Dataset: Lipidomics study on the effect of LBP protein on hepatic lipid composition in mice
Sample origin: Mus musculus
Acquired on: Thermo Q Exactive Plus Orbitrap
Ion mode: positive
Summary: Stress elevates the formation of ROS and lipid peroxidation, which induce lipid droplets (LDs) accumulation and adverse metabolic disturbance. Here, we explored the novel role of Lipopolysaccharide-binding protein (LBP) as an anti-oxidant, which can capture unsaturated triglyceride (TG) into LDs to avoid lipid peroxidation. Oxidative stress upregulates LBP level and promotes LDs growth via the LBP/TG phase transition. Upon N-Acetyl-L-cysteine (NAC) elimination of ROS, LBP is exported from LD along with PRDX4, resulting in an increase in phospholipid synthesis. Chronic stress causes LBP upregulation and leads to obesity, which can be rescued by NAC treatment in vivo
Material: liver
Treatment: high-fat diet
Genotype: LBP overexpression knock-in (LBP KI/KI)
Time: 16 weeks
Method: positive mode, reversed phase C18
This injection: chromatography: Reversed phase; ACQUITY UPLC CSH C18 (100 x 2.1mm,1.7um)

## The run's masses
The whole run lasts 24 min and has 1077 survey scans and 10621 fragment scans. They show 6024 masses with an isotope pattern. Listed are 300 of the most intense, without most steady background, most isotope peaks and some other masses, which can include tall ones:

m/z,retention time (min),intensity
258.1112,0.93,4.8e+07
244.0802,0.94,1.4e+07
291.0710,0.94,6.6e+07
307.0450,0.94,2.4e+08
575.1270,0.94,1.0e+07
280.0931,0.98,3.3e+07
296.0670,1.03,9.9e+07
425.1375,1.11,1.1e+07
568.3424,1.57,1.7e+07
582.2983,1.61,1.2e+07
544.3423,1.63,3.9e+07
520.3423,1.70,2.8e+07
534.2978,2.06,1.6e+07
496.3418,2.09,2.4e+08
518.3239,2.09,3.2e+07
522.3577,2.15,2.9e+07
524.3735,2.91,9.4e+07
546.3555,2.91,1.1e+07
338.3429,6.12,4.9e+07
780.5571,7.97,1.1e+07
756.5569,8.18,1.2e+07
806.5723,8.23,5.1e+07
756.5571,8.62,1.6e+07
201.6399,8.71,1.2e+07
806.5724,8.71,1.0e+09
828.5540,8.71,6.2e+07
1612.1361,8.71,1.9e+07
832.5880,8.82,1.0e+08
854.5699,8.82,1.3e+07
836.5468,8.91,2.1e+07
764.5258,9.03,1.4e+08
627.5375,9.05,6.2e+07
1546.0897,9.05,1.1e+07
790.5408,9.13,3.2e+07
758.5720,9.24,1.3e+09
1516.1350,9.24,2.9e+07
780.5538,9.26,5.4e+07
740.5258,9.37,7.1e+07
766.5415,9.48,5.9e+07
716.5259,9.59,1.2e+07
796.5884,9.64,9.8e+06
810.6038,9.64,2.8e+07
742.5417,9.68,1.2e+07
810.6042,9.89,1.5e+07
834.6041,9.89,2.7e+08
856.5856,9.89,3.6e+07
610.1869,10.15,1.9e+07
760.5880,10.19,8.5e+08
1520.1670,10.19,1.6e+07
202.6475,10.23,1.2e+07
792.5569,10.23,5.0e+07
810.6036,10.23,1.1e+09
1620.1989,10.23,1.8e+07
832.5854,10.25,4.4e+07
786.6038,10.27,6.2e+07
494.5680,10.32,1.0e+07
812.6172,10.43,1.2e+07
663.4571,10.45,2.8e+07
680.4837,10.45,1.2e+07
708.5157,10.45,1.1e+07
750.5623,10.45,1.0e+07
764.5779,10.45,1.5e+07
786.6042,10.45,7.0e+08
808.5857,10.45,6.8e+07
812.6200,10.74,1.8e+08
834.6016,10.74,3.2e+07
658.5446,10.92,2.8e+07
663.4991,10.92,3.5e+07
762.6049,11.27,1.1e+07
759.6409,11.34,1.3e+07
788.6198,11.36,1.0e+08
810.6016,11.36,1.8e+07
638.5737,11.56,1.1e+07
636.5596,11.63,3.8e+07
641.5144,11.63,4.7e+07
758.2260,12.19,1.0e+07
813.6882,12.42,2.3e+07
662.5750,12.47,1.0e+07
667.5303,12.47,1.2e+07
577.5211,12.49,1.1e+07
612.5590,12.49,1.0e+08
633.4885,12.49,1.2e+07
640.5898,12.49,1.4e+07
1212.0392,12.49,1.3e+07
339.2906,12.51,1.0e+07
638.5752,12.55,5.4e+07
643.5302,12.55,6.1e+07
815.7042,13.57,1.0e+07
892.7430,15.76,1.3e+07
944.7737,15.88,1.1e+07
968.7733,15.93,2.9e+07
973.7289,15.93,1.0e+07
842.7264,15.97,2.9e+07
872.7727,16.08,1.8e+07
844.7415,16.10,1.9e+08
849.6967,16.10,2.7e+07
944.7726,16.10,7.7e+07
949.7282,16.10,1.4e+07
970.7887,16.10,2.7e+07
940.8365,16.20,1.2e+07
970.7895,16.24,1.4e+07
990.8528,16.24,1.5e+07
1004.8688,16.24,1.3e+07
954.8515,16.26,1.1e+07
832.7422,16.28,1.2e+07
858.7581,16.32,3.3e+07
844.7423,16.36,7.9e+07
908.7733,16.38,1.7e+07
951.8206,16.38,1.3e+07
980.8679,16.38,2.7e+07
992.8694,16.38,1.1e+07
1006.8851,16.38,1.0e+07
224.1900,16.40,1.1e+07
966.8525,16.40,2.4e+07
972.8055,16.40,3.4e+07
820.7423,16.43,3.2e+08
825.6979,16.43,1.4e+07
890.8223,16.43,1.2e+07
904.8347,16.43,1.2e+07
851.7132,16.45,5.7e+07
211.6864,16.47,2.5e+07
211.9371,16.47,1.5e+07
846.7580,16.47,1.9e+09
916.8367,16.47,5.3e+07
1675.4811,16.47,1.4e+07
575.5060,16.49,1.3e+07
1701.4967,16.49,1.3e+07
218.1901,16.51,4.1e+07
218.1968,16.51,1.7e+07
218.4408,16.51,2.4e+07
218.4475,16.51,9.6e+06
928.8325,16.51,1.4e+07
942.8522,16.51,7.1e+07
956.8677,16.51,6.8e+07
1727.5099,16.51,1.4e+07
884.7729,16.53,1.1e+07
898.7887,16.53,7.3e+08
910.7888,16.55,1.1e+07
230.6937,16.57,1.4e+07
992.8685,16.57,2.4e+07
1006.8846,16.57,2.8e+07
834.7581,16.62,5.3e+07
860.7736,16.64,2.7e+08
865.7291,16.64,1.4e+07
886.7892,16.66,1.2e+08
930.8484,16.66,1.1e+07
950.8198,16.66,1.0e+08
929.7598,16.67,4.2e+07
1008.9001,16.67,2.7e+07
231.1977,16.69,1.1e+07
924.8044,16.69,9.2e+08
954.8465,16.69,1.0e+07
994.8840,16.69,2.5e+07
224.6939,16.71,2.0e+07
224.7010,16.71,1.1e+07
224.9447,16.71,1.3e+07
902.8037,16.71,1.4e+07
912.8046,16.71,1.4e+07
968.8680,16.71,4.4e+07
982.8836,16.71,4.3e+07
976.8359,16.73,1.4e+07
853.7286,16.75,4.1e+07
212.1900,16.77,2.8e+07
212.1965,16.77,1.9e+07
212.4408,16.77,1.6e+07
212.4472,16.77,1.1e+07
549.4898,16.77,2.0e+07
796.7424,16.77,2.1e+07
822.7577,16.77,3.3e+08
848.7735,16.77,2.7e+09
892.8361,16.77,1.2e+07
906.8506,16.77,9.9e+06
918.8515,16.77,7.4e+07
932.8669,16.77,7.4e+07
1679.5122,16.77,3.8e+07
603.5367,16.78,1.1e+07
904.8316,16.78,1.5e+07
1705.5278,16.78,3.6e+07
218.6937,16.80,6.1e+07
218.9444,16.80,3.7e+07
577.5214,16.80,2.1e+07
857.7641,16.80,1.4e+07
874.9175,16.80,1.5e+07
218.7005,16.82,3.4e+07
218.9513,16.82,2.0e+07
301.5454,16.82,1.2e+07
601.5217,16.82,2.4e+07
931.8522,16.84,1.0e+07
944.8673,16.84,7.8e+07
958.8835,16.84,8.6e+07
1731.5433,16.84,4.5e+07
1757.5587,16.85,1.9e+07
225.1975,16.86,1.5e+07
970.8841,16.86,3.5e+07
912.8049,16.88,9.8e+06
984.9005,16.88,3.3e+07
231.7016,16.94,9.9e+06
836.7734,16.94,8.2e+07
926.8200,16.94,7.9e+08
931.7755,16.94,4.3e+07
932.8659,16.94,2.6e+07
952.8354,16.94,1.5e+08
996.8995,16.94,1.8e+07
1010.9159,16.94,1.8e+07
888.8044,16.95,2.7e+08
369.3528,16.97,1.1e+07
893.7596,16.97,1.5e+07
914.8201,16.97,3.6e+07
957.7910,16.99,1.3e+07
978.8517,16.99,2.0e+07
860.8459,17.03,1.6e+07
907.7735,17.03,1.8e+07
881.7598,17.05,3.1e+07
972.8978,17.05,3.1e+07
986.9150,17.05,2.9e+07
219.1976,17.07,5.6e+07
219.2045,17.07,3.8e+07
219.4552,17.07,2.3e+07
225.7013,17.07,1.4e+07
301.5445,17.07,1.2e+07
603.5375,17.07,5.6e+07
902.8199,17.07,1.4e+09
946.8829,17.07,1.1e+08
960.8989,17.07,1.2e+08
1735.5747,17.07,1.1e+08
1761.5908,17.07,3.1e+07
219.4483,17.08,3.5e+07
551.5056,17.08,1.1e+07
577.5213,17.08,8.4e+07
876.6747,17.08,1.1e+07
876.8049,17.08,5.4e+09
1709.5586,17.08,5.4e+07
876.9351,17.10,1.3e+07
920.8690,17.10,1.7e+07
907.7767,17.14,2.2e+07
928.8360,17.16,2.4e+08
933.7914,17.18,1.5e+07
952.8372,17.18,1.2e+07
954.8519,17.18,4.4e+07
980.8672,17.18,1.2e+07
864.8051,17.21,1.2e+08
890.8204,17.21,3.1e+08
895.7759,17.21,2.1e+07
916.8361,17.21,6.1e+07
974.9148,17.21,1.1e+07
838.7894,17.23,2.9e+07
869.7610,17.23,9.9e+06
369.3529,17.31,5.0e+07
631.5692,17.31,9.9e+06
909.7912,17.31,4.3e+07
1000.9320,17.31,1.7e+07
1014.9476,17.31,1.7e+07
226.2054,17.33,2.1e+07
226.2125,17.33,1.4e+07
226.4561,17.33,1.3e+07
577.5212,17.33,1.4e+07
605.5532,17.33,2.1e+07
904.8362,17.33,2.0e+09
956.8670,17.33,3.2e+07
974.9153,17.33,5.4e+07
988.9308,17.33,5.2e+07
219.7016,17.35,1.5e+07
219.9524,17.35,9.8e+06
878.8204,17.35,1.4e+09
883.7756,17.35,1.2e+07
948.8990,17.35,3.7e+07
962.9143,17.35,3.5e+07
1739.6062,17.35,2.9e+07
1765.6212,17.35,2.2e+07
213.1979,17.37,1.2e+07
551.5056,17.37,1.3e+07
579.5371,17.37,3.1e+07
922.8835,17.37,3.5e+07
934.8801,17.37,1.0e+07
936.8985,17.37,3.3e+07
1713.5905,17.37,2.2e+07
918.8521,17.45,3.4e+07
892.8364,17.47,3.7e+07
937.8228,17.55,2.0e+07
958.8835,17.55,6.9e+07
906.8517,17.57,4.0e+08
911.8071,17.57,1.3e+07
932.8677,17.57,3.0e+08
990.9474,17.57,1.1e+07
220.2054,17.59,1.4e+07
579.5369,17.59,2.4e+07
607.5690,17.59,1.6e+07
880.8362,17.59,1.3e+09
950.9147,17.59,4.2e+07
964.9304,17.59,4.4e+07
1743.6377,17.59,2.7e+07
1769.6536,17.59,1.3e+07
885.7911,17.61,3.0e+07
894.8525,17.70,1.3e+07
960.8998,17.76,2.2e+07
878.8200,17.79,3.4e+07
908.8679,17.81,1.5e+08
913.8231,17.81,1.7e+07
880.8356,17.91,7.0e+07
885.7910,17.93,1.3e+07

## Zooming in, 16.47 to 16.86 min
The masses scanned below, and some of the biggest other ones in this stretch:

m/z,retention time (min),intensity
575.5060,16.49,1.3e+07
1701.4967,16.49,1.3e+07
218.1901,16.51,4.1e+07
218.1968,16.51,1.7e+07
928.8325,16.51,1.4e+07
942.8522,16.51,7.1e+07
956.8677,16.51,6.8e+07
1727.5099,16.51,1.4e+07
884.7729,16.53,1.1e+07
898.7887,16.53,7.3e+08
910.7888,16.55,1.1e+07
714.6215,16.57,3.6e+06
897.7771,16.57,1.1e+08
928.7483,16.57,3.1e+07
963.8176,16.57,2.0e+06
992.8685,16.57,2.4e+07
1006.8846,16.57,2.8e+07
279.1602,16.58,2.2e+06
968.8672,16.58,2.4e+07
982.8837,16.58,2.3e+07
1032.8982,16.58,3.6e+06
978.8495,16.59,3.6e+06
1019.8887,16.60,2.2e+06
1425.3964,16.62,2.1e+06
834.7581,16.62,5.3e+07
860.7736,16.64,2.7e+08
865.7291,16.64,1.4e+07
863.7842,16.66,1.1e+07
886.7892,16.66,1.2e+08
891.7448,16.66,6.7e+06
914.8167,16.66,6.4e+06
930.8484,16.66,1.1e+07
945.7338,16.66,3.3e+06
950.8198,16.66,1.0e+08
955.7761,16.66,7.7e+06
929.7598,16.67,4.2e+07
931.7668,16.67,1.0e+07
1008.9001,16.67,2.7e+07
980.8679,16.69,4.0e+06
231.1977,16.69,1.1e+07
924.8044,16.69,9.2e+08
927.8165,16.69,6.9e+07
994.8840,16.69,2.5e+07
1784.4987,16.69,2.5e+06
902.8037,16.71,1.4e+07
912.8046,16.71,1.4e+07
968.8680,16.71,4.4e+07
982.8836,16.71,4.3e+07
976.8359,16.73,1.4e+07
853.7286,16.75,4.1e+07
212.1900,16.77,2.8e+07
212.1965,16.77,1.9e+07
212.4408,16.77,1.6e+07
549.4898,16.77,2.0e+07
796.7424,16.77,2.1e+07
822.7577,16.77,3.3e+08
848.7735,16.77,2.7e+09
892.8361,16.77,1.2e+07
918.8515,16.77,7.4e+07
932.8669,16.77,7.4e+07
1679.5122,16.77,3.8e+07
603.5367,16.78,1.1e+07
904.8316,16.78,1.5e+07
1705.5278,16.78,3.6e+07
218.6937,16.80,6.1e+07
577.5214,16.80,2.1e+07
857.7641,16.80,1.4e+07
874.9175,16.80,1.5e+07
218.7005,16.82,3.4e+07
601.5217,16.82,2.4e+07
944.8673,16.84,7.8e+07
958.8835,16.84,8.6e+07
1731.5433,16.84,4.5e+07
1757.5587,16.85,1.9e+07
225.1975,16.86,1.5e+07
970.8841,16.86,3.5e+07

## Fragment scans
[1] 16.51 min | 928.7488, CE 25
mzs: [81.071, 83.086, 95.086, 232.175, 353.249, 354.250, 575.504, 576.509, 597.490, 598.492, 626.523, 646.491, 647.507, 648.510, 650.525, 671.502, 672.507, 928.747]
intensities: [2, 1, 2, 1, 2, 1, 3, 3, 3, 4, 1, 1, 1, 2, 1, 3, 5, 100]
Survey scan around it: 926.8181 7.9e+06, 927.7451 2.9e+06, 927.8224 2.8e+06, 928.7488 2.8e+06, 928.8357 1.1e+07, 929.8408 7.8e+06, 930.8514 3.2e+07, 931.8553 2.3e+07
Tentative composition C59H100NaO6+. The selected precursor is its M+1 isotope peak. The spectrum may be mixed.

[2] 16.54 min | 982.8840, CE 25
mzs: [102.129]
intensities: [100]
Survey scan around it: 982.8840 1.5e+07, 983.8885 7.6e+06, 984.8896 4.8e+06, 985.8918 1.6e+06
Tentative composition C63H116NO6+. This scan alone may not settle the call.

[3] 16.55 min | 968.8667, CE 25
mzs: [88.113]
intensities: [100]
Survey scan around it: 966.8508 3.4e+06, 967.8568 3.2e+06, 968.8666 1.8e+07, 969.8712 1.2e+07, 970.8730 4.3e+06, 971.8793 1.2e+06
Tentative composition C62H114NO6+. This scan alone may not settle the call.

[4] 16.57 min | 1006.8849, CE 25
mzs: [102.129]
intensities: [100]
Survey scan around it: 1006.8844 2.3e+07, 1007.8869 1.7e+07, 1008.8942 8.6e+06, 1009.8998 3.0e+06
Tentative composition C65H116NO6+.

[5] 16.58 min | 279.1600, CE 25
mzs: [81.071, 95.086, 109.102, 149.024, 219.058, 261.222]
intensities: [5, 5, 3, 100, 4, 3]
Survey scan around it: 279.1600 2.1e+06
Ion C16H23O4+, likely [M+H]+ of C16H22O4; structure open. Class: Benzene and substituted derivatives.
Peak formulas, by exact mass: 149.024: C8H5O3+ | 95.086: C7H11+ | 81.071: C6H9+

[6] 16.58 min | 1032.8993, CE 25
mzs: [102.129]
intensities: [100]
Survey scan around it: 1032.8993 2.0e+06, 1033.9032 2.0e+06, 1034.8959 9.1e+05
Tentative composition C67H118NO6+.

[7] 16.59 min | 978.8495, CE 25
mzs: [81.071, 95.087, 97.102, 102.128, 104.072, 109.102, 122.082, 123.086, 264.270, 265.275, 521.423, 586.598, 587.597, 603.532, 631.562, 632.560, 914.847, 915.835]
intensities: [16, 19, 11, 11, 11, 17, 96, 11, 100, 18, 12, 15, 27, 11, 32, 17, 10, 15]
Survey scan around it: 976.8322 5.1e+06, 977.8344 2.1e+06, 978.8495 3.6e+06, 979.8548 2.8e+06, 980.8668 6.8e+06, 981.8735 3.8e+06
Ion formula C63H112NO6+; adduct and structure open. This scan alone may not settle the call.
Peak formulas, by exact mass: 915.835: C58H109NO6+• | 632.560: C44H72O2+• | 586.598: C40H76NO+ | 109.102: C8H13+ | 97.102: C7H13+ | 95.087: C7H11+ | 81.071: C6H9+

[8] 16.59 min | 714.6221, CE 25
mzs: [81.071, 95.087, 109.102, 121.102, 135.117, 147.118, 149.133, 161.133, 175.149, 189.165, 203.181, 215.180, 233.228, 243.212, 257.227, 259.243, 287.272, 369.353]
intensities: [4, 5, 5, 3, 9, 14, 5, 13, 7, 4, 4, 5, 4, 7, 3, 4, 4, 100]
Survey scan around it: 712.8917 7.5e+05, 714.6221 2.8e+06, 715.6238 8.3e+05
Level 3: CE 22:6 | C49H76O2 | [M+NH4]+.
Peak formulas, by exact mass: 233.228: C17H29+ | 215.180: C16H23+ | 203.181: C15H23+ | 189.165: C14H21+ | 175.149: C13H19+ | 161.133: C12H17+ | 149.133: C11H17+ | 147.118: C11H15+ | 135.117: C10H15+ | 109.102: C8H13+ | 95.087: C7H11+ | 81.071: C6H9+

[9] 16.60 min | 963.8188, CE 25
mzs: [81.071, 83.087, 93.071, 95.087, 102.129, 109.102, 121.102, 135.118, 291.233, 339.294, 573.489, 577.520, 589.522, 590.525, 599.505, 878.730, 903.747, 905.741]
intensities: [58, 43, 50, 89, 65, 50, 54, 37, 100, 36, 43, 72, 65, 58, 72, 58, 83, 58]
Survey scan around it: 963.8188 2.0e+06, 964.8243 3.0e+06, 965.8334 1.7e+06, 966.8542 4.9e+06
Small ions: 135.118 C10H15+, 109.102 C8H13+, 102.129 C6H16N+, 95.087 C7H11+, 93.071 C7H9+, 83.087 C6H11+, 81.071 C6H9+.

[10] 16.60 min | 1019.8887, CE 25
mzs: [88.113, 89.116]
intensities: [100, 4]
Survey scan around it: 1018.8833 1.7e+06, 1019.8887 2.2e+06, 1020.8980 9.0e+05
Tentative composition C66H116NO6+. The selected precursor is its M+1 isotope peak.

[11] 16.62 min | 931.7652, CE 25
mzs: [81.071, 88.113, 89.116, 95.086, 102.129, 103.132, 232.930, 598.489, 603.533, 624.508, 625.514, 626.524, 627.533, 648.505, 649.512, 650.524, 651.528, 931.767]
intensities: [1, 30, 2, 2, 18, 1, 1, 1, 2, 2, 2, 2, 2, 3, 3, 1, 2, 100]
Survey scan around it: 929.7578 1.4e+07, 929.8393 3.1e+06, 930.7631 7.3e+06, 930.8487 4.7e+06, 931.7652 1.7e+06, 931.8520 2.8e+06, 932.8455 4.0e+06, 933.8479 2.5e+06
Tentative composition C59H102NaO6+. The selected precursor is its M+2 isotope peak. The spectrum may be mixed.

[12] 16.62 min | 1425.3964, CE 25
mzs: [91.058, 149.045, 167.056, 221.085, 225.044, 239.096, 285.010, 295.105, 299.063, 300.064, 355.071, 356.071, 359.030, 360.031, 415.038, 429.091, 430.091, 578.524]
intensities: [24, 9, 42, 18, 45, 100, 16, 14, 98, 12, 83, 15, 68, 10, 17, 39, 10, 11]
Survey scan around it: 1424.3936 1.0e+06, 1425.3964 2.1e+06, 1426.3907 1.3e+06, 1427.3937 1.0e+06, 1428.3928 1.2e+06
Likely siloxane background ion.

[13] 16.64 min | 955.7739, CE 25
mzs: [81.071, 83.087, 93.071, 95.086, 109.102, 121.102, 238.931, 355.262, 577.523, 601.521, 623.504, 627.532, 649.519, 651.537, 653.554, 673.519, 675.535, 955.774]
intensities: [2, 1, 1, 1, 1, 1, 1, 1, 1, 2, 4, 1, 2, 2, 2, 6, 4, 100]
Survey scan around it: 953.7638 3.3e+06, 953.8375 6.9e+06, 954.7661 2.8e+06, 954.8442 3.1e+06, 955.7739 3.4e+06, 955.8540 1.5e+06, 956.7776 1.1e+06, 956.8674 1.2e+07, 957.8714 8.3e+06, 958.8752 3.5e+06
Small ions: 109.102 C8H13+, 95.086 C7H11+, 93.071 C7H9+, 83.087 C6H11+, 81.071 C6H9+.

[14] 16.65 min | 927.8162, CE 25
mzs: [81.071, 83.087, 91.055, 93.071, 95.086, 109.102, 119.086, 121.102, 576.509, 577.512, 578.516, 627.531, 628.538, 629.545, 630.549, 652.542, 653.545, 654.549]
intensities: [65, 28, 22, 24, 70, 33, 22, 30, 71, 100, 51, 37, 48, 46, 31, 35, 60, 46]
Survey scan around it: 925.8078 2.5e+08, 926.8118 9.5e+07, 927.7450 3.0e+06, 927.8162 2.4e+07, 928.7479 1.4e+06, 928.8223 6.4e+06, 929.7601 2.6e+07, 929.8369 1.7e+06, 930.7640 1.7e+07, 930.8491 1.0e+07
Ion formula C58H107N2O6+; adduct and structure open. This ion alone may not settle the call.
Peak formulas, by exact mass: 654.549: C42H72NO4+ | 653.545: C42H71NO4+• | 652.542: C38H72N2O6+• | 630.549: C40H72NO4+ | 629.545: C40H71NO4+• | 577.512: C36H67NO4+• | 119.086: C9H11+ | 109.102: C8H13+ | 95.086: C7H11+ | 93.071: C7H9+ | 91.055: C7H7+ | 83.087: C6H11+ | 81.071: C6H9+

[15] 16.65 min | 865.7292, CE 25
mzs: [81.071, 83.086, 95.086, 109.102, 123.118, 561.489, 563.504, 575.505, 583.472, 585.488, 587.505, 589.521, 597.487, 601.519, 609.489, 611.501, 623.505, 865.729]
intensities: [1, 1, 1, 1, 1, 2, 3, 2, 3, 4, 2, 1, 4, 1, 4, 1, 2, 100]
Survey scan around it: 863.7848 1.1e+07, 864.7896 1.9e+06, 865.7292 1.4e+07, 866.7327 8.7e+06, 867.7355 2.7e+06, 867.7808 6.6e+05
Ion formula C54H98NaO6+; adduct and structure open. Class: Glycerolipids.
Peak formulas, by exact mass: 865.729: C54H98NaO6+ (precursor) | 623.505: C39H68NaO4+ | 609.489: C38H66NaO4+ | 589.521: C36H70NaO4+ | 587.505: C36H68NaO4+ | 585.488: C36H66NaO4+ | 583.472: C36H64NaO4+ | 575.505: C35H68NaO4+ | 563.504: C34H68NaO4+ | 561.489: C34H66NaO4+ | 123.118: C9H15+ | 109.102: C8H13+ | 95.086: C7H11+ | 83.086: C6H11+ | 81.071: C6H9+

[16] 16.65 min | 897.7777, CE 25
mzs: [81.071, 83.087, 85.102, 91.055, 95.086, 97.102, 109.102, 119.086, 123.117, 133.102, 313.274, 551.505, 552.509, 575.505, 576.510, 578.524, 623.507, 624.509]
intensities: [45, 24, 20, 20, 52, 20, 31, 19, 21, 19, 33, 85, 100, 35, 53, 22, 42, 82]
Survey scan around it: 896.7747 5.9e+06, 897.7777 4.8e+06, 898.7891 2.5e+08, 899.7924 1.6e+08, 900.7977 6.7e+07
Ion formula C57H102NO6+; adduct and structure open. The selected precursor is its M+1 isotope peak.

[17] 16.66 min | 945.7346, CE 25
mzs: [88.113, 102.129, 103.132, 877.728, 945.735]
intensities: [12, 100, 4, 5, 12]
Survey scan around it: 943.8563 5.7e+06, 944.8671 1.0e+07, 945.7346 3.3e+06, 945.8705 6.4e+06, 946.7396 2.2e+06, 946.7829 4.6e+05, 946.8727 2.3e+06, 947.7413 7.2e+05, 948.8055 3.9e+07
Tentative composition C59H102KO6+. This ion alone may not settle the call. Some main peaks are unassigned, so the spectrum may be mixed. The spectrum may be mixed.

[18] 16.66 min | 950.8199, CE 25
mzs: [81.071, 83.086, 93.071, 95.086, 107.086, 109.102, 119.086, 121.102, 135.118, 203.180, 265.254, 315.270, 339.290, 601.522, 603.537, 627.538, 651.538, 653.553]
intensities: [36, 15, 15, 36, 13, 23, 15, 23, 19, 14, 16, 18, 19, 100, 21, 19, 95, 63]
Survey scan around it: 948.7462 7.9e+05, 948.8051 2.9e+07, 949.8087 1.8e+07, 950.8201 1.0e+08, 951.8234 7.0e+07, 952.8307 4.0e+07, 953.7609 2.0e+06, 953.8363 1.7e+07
Lipid: TG 58:7 (C61H104O6, [M+NH4]+).
Peak formulas, by exact mass: 653.553: C43H73O4+ | 651.538: C43H71O4+ | 627.538: C41H71O4+ | 601.522: C39H69O4+ | 315.270: C22H35O+ | 203.180: C15H23+ | 135.118: C10H15+ | 119.086: C9H11+ | 109.102: C8H13+ | 107.086: C8H11+ | 95.086: C7H11+ | 93.071: C7H9+ | 83.086: C6H11+ | 81.071: C6H9+

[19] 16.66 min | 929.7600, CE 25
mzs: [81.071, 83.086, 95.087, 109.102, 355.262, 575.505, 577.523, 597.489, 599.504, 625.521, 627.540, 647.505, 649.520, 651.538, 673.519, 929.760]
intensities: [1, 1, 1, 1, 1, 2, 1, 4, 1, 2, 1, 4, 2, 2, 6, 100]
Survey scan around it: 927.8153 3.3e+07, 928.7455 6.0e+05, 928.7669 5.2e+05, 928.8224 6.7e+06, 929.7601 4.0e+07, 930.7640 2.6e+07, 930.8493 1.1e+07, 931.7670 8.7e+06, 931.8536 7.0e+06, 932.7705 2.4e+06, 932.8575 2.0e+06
Tentative composition C59H102NaO6+.
Peak formulas, by exact mass: 929.760: C59H102NaO6+ (precursor) | 649.520: C41H70NaO4+ | 647.505: C41H68NaO4+ | 627.540: C41H71O4+ | 625.521: C39H70NaO4+ | 599.504: C37H68NaO4+ | 597.489: C37H66NaO4+ | 575.505: C35H68NaO4+ | 109.102: C8H13+ | 95.087: C7H11+ | 83.086: C6H11+ | 81.071: C6H9+

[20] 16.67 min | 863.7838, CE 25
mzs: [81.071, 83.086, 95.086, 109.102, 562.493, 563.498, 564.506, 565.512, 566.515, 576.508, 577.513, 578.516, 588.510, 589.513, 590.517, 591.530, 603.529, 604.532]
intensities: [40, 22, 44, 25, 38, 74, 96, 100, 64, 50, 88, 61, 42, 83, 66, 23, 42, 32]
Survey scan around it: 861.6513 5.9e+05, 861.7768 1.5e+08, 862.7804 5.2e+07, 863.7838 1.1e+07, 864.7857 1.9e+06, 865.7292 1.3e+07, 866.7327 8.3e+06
Ion formula C53H103N2O6+; adduct and structure open. This ion alone may not settle the call.
Peak formulas, by exact mass: 603.529: C38H69NO4+• | 590.517: C37H68NO4+ | 589.513: C37H67NO4+• | 577.513: C36H67NO4+• | 564.506: C35H66NO4+ | 109.102: C8H13+ | 95.086: C7H11+ | 83.086: C6H11+ | 81.071: C6H9+

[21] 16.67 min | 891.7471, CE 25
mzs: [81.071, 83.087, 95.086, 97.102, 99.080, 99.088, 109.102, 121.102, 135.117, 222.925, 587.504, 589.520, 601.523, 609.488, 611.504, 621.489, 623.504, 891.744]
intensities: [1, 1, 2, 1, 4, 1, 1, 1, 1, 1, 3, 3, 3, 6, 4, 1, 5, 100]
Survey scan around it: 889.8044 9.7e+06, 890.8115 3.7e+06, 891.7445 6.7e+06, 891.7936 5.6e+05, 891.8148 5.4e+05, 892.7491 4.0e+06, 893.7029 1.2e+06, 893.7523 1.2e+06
Tentative composition C56H100NaO6+.
Peak formulas, by exact mass: 891.744: C56H100NaO6+ (precursor) | 623.504: C39H68NaO4+ | 621.489: C39H66NaO4+ | 609.488: C38H66NaO4+ | 589.520: C36H70NaO4+ | 587.504: C36H68NaO4+ | 135.117: C10H15+ | 109.102: C8H13+ | 97.102: C7H13+ | 95.086: C7H11+ | 83.087: C6H11+ | 81.071: C6H9+

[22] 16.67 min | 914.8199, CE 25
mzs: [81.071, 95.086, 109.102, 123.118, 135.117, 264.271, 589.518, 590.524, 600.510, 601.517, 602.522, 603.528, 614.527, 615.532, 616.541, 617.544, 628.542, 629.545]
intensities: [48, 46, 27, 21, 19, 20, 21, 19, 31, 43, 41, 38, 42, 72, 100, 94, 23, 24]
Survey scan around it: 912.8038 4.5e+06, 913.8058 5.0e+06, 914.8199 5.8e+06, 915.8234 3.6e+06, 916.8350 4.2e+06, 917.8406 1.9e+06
Ion formula C58H108NO6+; adduct and structure open.

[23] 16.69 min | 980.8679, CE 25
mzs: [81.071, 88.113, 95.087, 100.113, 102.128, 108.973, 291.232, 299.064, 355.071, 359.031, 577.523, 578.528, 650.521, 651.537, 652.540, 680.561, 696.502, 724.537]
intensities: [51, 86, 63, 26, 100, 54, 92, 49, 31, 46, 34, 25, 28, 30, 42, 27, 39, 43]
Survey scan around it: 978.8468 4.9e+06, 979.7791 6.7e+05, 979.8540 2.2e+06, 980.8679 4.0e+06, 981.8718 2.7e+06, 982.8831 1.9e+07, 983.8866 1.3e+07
Tentative composition C63H114NO6+.

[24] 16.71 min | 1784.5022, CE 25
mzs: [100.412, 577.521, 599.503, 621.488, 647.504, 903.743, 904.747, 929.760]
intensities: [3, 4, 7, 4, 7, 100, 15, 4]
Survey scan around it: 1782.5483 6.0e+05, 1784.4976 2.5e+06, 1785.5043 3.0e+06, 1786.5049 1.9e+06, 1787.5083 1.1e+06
Ion formula C114H200NaO12+; adduct and structure open. This ion alone may not settle the call. Some main peaks are unassigned, so the spectrum may be mixed.

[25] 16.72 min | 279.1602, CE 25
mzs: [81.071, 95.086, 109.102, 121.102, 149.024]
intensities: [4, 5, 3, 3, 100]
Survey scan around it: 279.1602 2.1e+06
Ion C16H23O4+, likely [M+H]+ of C16H22O4; structure open. Class: Benzene and substituted derivatives.
Peak formulas, by exact mass: 149.024: C8H5O3+ | 95.086: C7H11+ | 81.071: C6H9+

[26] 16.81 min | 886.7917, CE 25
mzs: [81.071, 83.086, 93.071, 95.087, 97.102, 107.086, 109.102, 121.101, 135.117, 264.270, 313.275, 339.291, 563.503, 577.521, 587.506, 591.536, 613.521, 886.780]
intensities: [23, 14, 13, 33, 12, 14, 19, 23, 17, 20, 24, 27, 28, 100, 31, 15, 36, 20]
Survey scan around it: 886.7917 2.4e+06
Ion formula C56H104NO6+; adduct and structure open.

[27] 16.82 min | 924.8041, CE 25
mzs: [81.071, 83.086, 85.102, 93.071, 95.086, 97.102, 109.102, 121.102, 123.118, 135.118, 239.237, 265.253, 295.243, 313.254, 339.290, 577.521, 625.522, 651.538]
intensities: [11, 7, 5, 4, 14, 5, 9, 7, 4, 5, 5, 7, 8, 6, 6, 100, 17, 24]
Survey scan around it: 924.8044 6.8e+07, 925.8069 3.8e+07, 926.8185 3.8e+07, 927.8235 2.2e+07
Comes out with scan 19, and together they fit one molecule, C59H102O6, as [M+Na]+ there and [M+NH4]+ here. Lipid: TG 56:6 (C59H102O6, [M+NH4]+).
Peak formulas, by exact mass: 651.538: C43H71O4+ | 625.522: C41H69O4+ | 135.118: C10H15+ | 123.118: C9H15+ | 109.102: C8H13+ | 97.102: C7H13+ | 95.086: C7H11+ | 93.071: C7H9+ | 85.102: C6H13+ | 83.086: C6H11+ | 81.071: C6H9+

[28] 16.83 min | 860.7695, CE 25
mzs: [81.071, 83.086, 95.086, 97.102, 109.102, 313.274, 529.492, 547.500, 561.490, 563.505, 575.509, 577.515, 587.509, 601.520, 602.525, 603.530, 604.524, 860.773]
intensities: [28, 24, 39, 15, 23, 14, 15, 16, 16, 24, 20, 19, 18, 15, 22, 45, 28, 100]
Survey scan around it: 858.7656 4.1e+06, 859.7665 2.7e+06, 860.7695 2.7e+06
Small ions: 109.102 C8H13+, 97.102 C7H13+, 95.086 C7H11+, 83.086 C6H11+, 81.071 C6H9+.

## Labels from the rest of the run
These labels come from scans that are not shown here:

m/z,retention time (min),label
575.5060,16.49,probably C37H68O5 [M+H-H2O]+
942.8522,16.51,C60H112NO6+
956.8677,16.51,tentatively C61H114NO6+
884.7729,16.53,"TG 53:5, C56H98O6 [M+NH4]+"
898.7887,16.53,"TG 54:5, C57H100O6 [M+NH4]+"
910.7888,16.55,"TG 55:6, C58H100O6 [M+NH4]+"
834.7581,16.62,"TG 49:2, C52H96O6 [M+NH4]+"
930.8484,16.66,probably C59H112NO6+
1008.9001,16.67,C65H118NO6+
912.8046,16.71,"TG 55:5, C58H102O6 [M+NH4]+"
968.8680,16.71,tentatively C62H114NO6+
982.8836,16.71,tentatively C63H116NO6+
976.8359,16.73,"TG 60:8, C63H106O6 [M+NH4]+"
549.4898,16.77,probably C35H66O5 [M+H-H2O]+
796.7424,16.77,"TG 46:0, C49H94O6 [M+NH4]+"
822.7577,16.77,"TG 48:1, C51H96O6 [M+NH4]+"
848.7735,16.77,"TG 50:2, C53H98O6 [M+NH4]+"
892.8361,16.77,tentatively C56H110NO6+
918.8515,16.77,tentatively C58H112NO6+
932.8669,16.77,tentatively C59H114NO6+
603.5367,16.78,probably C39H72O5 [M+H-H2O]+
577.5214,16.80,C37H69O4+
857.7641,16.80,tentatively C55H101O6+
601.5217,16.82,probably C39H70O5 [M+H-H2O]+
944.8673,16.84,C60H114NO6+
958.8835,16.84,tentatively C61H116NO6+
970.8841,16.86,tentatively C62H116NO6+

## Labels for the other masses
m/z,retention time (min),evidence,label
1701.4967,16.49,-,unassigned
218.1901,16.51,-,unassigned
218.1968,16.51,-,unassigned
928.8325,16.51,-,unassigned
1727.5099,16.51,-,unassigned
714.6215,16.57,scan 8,"CE 22:6, C49H76O2 [M+NH4]+"
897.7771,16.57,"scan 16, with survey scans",probably an isotope peak of 896.7737
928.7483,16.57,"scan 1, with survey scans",probably an isotope peak of 927.7440
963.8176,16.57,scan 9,unassigned
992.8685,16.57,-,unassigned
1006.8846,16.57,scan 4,tentatively C65H116NO6+
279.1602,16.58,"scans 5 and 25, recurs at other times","probably C16H22O4 [M+H]+ (perhaps background, or a peak's tail)"
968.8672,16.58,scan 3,tentatively C62H114NO6+
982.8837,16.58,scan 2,tentatively C63H116NO6+
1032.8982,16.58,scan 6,tentatively C67H118NO6+
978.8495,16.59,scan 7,probably C63H112NO6+
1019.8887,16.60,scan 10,perhaps an isotope peak of C66H116NO6+
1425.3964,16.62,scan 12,probably a siloxane background ion
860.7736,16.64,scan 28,unassigned
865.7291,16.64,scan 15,C54H98NaO6+
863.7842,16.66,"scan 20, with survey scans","probably an isotope peak of 860.7736, and not the ion that its scan alone suggests"
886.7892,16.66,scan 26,probably C56H104NO6+
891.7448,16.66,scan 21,tentatively C56H100NaO6+
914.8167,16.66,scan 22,probably C58H108NO6+
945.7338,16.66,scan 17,tentatively C59H102KO6+ (the spectrum may be mixed)
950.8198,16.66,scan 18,"TG 58:7, C61H104O6 [M+NH4]+"
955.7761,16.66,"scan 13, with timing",probably [M+Na]+ of the molecule that gives 950.8198 (TG 58:7)
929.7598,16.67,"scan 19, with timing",probably [M+Na]+ of the molecule that gives 924.8044 (TG 56:6)
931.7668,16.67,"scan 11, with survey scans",probably an isotope peak of 929.7598
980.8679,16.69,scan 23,tentatively C63H114NO6+
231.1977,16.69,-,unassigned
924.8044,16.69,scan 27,"TG 56:6, C59H102O6 [M+NH4]+"
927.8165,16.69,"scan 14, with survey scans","probably an isotope peak of 924.8044, and not the ion that its scan alone suggests"
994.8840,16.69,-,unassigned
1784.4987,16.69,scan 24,probably C114H200NaO12+ (the spectrum may be mixed)
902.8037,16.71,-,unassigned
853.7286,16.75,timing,probably [M+Na]+ of the molecule that gives 848.7735 (TG 50:2)
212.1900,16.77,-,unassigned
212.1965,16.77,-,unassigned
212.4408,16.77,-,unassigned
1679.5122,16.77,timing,probably [2M+NH4]+ of the molecule that gives 848.7735 (TG 50:2)
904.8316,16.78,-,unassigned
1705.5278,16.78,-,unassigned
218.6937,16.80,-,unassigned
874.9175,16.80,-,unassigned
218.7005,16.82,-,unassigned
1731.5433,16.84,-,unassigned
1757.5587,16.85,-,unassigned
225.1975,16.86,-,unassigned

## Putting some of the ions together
- At 16.66 min, 2 masses probably come from one molecule, TG 58:7 (C61H104O6): 950.8198 [M+NH4]+ and 955.7761 [M+Na]+.
- At 16.69 min, 2 masses probably come from one molecule, TG 56:6 (C59H102O6): 924.8044 [M+NH4]+ and 929.7598 [M+Na]+.
- At 16.77 min, 3 masses probably come from one molecule, TG 50:2 (C53H98O6): 848.7735 [M+NH4]+, 853.7286 [M+Na]+ and 1679.5122 [2M+NH4]+.